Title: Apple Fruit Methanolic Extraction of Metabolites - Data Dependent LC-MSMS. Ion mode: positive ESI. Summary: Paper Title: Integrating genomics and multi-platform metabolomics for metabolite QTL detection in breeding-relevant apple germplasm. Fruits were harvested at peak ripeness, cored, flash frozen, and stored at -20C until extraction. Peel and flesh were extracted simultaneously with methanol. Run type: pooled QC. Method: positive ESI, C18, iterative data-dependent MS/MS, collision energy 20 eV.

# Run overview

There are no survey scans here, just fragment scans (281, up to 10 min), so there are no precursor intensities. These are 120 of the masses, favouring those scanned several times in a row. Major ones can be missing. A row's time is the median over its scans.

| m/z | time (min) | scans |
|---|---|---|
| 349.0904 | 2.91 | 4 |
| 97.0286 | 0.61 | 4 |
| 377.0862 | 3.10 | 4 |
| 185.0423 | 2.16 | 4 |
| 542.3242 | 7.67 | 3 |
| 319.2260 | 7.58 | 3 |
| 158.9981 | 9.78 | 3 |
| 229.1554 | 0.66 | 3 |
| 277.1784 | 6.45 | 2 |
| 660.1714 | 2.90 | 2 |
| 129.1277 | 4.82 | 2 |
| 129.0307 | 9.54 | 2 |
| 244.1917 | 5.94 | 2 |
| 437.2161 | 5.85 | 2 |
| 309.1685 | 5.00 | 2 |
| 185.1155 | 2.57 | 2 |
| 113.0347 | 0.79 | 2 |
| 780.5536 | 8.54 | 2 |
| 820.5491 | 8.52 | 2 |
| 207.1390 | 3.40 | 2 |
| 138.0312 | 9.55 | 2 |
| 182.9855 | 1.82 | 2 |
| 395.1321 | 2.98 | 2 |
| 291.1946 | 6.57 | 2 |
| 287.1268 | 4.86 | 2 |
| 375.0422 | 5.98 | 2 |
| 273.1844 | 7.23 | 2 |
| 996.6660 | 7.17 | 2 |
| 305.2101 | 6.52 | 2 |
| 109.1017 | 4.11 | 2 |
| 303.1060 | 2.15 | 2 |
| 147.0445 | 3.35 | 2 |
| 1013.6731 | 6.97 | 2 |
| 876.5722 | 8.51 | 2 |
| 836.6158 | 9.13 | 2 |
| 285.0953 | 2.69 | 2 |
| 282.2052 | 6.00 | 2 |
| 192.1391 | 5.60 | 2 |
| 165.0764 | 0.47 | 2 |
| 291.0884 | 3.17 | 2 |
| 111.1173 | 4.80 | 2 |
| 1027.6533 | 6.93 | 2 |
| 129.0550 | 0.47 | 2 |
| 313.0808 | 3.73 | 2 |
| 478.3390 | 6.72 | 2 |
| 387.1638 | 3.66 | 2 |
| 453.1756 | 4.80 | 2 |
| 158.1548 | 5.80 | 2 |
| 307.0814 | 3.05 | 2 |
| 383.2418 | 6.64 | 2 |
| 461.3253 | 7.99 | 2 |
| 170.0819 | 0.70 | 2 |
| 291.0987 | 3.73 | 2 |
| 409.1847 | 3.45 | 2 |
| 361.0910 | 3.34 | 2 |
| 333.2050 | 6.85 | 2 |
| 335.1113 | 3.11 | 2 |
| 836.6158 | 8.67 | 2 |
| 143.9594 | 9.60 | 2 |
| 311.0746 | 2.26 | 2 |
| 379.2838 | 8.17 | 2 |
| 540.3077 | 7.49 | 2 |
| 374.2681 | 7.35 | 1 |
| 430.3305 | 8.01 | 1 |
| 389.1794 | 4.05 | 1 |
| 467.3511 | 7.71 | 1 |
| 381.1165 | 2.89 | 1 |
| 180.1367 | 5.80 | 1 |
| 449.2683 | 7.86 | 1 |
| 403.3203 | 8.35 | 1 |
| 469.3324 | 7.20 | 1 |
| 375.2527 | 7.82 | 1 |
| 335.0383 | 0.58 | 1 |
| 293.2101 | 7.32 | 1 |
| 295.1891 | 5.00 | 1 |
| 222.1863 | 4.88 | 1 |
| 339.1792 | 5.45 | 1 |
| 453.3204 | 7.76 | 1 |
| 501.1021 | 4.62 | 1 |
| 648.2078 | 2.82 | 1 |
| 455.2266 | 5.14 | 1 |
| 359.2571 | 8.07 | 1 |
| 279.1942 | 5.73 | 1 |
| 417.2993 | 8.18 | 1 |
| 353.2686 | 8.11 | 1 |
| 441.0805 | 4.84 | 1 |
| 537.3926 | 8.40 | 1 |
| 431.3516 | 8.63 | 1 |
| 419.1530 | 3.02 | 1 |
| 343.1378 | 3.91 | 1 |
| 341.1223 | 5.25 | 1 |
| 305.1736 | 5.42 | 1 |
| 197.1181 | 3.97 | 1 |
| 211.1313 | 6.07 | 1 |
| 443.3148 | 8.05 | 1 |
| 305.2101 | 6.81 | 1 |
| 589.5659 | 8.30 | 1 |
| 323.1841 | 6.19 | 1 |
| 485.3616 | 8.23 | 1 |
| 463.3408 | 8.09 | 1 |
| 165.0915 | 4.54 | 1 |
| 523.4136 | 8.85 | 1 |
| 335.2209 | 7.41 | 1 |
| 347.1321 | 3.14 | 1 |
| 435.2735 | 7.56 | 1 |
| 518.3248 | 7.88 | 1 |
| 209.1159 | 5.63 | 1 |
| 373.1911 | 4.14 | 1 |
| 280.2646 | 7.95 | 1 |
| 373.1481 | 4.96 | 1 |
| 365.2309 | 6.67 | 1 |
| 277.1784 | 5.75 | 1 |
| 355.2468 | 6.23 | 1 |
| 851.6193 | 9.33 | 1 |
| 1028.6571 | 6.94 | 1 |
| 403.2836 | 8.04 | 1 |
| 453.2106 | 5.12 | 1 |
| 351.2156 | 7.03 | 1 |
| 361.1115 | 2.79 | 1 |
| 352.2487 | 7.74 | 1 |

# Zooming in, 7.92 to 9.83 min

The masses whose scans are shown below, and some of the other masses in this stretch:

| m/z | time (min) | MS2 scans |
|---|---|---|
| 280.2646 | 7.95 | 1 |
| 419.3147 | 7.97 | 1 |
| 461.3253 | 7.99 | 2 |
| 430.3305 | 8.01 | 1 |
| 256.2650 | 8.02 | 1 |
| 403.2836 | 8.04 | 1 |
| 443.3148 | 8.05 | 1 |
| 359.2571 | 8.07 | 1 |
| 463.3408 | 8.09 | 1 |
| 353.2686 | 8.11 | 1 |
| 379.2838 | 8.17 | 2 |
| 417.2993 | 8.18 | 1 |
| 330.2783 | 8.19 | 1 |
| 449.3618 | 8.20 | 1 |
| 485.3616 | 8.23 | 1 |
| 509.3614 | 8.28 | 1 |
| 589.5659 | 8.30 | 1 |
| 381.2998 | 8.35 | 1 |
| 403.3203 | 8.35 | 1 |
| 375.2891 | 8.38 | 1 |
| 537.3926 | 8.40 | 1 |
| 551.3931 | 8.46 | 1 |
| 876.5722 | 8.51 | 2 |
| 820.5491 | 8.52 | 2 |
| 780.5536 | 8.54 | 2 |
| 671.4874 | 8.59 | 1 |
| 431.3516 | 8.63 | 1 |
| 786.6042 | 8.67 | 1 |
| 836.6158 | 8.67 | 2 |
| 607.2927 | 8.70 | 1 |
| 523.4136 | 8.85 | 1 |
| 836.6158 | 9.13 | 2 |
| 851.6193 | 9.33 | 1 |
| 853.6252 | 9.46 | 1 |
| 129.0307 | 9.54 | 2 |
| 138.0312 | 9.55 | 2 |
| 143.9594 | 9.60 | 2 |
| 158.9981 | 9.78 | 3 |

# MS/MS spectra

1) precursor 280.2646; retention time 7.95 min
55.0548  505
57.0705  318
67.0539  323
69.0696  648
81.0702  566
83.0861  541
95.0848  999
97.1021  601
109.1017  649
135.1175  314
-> Composition C18H34NO+; not identified further. (p = 1.00).
Assigned peaks: m/z 55.0548 C4H7+ | m/z 57.0705 C4H9+ | m/z 67.0539 C5H7+ | m/z 69.0696 C5H9+ | m/z 81.0702 C6H9+ | m/z 83.0861 C6H11+ | m/z 95.0848 C7H11+ | m/z 97.1021 C7H13+ | m/z 109.1017 C8H13+ | m/z 135.1175 C10H15+

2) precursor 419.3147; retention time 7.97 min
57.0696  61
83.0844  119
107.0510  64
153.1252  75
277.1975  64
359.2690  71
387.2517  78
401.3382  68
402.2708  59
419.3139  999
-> Small ions: 57.0696 C4H9+. Formula: undetermined. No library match.

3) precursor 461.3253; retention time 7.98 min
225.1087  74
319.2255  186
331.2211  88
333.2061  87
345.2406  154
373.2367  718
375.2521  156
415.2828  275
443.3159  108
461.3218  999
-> Precursor loses H2O to 443.3159, C2H6O to 415.2828. Formula: undetermined. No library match.

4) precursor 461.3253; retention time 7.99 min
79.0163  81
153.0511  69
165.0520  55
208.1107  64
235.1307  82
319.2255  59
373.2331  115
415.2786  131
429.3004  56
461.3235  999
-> Formula: undetermined. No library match.

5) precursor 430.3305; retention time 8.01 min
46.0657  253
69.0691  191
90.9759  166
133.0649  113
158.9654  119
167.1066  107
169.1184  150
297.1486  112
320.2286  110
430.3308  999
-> Small ions: 69.0691 C5H9+, 46.0657 C2H8N+. Formula: undetermined. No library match.

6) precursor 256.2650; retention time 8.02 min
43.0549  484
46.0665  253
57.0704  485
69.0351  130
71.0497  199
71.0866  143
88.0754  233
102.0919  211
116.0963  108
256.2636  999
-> Likely formula C16H33NO ([M+H]+, ion C16H34NO+). (p = 0.89).
Possible structures for C16H33NO [M+H]+ (probability): Palmitamide, CCCCCCCCCCCCCCCC(N)=O, p=13% | 4-Dodecylmorpholine, CCCCCCCCCCCCN1CCOCC1, p=5% | not listed, p=82%
Assigned peaks: m/z 43.0549 C3H7+ | m/z 57.0704 C4H9+ | m/z 71.0497 C4H7O+ | m/z 71.0866 C5H11+ | m/z 88.0754 C4H10NO+ | m/z 102.0919 C5H12NO+ | m/z 256.2636 precursor

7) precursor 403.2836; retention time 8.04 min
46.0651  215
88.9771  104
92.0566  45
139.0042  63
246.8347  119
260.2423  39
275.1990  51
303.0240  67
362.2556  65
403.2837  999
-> Small ions: 46.0651 C2H8N+. Formula: undetermined. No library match.

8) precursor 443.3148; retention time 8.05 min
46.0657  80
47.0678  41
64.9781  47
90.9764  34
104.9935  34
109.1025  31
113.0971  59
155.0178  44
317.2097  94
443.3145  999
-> Small ions: 113.0971 C7H13O+, 46.0657 C2H8N+. Formula: undetermined. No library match.

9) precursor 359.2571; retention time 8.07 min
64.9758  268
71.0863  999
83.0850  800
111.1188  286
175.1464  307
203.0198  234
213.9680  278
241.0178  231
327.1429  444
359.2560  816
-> Small ions: 83.0850 C6H11+, 71.0863 C5H11+. Formula: undetermined. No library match.

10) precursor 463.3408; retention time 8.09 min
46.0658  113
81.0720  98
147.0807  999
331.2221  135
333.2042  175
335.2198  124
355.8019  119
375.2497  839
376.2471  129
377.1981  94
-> Small ions: 46.0658 C2H8N+. Formula candidates: C23H47N2O7+, score 0.16. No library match.

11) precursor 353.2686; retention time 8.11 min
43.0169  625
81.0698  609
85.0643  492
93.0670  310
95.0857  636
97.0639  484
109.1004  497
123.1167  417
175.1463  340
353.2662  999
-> Small ions: 123.1167 C9H15+, 95.0857 C7H11+, 81.0698 C6H9+. Formula: undetermined. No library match.

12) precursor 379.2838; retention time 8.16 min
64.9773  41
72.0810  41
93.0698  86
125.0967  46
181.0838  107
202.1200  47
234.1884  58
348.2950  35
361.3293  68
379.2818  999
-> Ion formula probably C21H40NaO4+.

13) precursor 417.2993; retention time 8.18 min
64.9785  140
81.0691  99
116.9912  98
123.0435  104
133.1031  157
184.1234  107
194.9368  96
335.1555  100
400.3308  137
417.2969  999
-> Formula: undetermined. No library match.

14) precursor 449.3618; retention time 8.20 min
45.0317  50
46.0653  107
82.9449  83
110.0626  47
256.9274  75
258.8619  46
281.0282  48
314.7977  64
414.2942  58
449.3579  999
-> Small ions: 46.0653 C2H8N+. Formula: undetermined. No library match.

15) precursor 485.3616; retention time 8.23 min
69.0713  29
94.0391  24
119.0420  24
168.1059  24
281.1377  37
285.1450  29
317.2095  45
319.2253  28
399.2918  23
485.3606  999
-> Formula candidates: C26H49N2O6+, score 0.35. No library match.

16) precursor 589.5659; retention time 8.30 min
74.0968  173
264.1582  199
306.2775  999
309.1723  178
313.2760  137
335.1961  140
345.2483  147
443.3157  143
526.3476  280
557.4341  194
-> Small ions: 74.0968 C4H12N+. Formula: undetermined. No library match.

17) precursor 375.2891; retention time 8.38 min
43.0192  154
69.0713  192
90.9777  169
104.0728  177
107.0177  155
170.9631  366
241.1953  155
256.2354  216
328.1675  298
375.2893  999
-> Formula: undetermined. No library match.

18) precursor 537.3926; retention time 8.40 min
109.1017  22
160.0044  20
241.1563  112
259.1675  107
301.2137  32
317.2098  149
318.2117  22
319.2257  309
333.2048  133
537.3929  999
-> Small ions: 109.1017 C8H13+. Formula: undetermined. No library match.

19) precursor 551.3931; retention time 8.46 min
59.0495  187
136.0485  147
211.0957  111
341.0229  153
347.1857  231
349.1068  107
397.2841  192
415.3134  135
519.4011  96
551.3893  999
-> Small ions: 59.0495 C3H7O+. Formula: undetermined. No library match.

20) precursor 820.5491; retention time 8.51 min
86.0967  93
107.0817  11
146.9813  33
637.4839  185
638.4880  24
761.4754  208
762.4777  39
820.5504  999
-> Likely formula C44H80NO9P ([M+Na]+, ion C44H80NNaO9P+). (p = 0.71).
Assigned peaks: m/z 86.0967 C5H12N+ | m/z 146.9813 C2H5NaO4P+ | m/z 761.4754 C41H71NaO9P+ (loss of C3H9N) | m/z 820.5504 precursor

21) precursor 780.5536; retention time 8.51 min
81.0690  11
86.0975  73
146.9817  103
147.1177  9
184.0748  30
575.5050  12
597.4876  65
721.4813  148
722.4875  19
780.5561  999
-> Likely formula C42H80NO8P ([M+Na]+, ion C42H80NNaO8P+). (p = 0.97). Class: Glycerophospholipids.
Assigned peaks: m/z 86.0975 C5H12N+ | m/z 146.9817 C2H5NaO4P+ | m/z 147.1177 C11H15+ | m/z 721.4813 C39H71NaO8P+ (loss of C3H9N) | m/z 780.5561 precursor

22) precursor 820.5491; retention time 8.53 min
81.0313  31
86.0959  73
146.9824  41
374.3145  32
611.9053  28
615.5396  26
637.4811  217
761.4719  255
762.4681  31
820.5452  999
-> Likely formula C44H80NO9P ([M+Na]+, ion C44H80NNaO9P+). (p = 0.87). Class: Glycerophospholipids.
Assigned peaks: m/z 81.0313 C3H6NaO+ | m/z 86.0959 C5H12N+ | m/z 146.9824 C2H5NaO4P+ | m/z 761.4719 C41H71NaO9P+ (loss of C3H9N) | m/z 762.4681 C40H70NNaO9P+ (loss of C4H10) | m/z 820.5452 precursor

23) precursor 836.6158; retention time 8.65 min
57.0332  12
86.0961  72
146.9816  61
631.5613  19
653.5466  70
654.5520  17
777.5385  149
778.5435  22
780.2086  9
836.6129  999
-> Ion formula probably C46H88NNaO8P+. (p = 0.65). Class: Glycerophospholipids.
Assigned peaks: m/z 57.0332 C3H5O+ | m/z 86.0961 C5H12N+ | m/z 146.9816 C2H5NaO4P+ | m/z 777.5385 C43H79NaO8P+ (loss of C3H9N) | m/z 836.6129 precursor

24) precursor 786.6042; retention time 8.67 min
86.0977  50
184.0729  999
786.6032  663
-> Lipid: PC 36:2 (C44H84NO8P, [M+H]+). Sum composition; the individual chains are not resolved.
Assigned peaks: m/z 184.0729 C5H15NO4P+ | m/z 786.6032 precursor

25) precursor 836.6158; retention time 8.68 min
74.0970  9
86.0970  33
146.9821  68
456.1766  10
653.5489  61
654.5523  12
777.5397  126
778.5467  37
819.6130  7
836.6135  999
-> Ion formula probably C46H88NNaO8P+. (p = 0.65). Class: Glycerophospholipids.
Assigned peaks: m/z 74.0970 C4H12N+ | m/z 86.0970 C5H12N+ | m/z 146.9821 C2H5NaO4P+ | m/z 777.5397 C43H79NaO8P+ (loss of C3H9N) | m/z 778.5467 C43H80NaO8P+• | m/z 836.6135 precursor

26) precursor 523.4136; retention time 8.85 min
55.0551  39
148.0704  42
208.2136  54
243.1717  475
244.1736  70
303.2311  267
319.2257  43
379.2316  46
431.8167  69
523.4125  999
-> Small ions: 55.0551 C4H7+. Formula candidates: C30H55N2O5+, score 0.15. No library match.

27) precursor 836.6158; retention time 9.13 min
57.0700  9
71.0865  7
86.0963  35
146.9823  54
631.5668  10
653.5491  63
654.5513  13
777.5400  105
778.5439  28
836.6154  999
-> Ion formula probably C46H88NNaO8P+. (p = 0.65). Class: Glycerophospholipids.
Assigned peaks: m/z 57.0700 C4H9+ | m/z 71.0865 C5H11+ | m/z 86.0963 C5H12N+ | m/z 146.9823 C2H5NaO4P+ | m/z 777.5400 C43H79NaO8P+ (loss of C3H9N) | m/z 836.6154 precursor

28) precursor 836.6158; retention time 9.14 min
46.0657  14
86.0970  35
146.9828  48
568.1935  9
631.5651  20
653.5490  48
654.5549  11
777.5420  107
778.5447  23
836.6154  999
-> Ion formula probably C46H88NNaO8P+. (p = 0.65).
Assigned peaks: m/z 46.0657 C2H8N+ | m/z 86.0970 C5H12N+ | m/z 146.9828 C2H5NaO4P+ | m/z 777.5420 C43H79NaO8P+ (loss of C3H9N) | m/z 836.6154 precursor

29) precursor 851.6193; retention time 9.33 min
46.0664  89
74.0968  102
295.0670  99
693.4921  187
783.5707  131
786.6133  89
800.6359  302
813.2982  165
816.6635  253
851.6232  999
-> Small ions: 74.0968 C4H12N+. Formula: undetermined. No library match.

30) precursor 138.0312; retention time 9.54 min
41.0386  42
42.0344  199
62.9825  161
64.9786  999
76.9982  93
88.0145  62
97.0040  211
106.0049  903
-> Precursor loses CH4O to 106.0049. Small ions: 42.0344 C2H4N+. Formula: undetermined. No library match.

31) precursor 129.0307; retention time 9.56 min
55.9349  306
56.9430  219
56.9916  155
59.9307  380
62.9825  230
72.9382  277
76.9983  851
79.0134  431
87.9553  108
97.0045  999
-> Precursor loses CH4O to 97.0045. Formula candidates: C4H5N2O3+, score 0.14. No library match.

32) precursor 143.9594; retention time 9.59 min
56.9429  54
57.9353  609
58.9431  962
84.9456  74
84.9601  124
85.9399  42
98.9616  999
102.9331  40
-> Likely inorganic or metal-containing ion. (p = 0.80)

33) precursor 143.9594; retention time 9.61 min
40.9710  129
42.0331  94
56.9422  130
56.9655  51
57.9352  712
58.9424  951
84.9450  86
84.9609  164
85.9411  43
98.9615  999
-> Likely inorganic or metal-containing ion. (p = 0.80)

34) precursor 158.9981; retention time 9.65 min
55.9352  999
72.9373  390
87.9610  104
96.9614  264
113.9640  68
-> Likely inorganic or metal-containing ion. (p = 0.80)

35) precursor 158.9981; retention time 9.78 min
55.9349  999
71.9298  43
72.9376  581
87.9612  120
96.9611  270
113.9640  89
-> Likely inorganic or metal-containing ion. (p = 0.80)

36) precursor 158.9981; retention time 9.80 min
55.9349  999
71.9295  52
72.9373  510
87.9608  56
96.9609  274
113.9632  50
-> Likely inorganic or metal-containing ion. (p = 0.80)

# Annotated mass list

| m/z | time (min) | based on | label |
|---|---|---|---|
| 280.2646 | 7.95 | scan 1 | C18H34NO+ |
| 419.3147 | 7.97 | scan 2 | unlabelled |
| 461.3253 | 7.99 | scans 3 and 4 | unlabelled |
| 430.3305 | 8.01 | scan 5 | unlabelled |
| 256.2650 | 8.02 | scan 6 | probably C16H33NO [M+H]+ |
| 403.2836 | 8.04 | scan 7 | unlabelled |
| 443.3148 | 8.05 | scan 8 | unlabelled |
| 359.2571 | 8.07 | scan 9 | unlabelled |
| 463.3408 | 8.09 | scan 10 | unlabelled |
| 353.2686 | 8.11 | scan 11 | unlabelled |
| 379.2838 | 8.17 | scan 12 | tentatively C21H40NaO4+ |
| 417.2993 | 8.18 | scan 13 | unlabelled |
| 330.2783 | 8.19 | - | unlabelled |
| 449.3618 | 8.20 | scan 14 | unlabelled |
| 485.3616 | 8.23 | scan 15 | unlabelled |
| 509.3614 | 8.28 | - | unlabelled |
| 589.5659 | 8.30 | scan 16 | unlabelled |
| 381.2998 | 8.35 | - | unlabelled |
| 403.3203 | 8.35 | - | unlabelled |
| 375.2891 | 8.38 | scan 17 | unlabelled |
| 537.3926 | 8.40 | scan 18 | unlabelled |
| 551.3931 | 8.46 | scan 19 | unlabelled |
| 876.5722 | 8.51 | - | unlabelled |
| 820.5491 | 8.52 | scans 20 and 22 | probably C44H80NO9P [M+Na]+ |
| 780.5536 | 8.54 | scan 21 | probably C42H80NO8P [M+Na]+ |
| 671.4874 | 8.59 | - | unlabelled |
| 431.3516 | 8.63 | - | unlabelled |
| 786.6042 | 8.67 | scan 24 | PC 36:2, C44H84NO8P [M+H]+ |
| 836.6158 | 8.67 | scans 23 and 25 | tentatively C46H88NNaO8P+ |
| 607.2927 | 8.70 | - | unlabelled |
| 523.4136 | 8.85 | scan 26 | unlabelled |
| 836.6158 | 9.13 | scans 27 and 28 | tentatively C46H88NNaO8P+ |
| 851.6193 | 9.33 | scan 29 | unlabelled |
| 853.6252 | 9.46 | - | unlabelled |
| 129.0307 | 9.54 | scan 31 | unlabelled |
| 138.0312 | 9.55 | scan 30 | unlabelled |
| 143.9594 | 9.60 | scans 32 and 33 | probably an inorganic or metal-containing ion |
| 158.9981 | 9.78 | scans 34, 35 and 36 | probably an inorganic or metal-containing ion |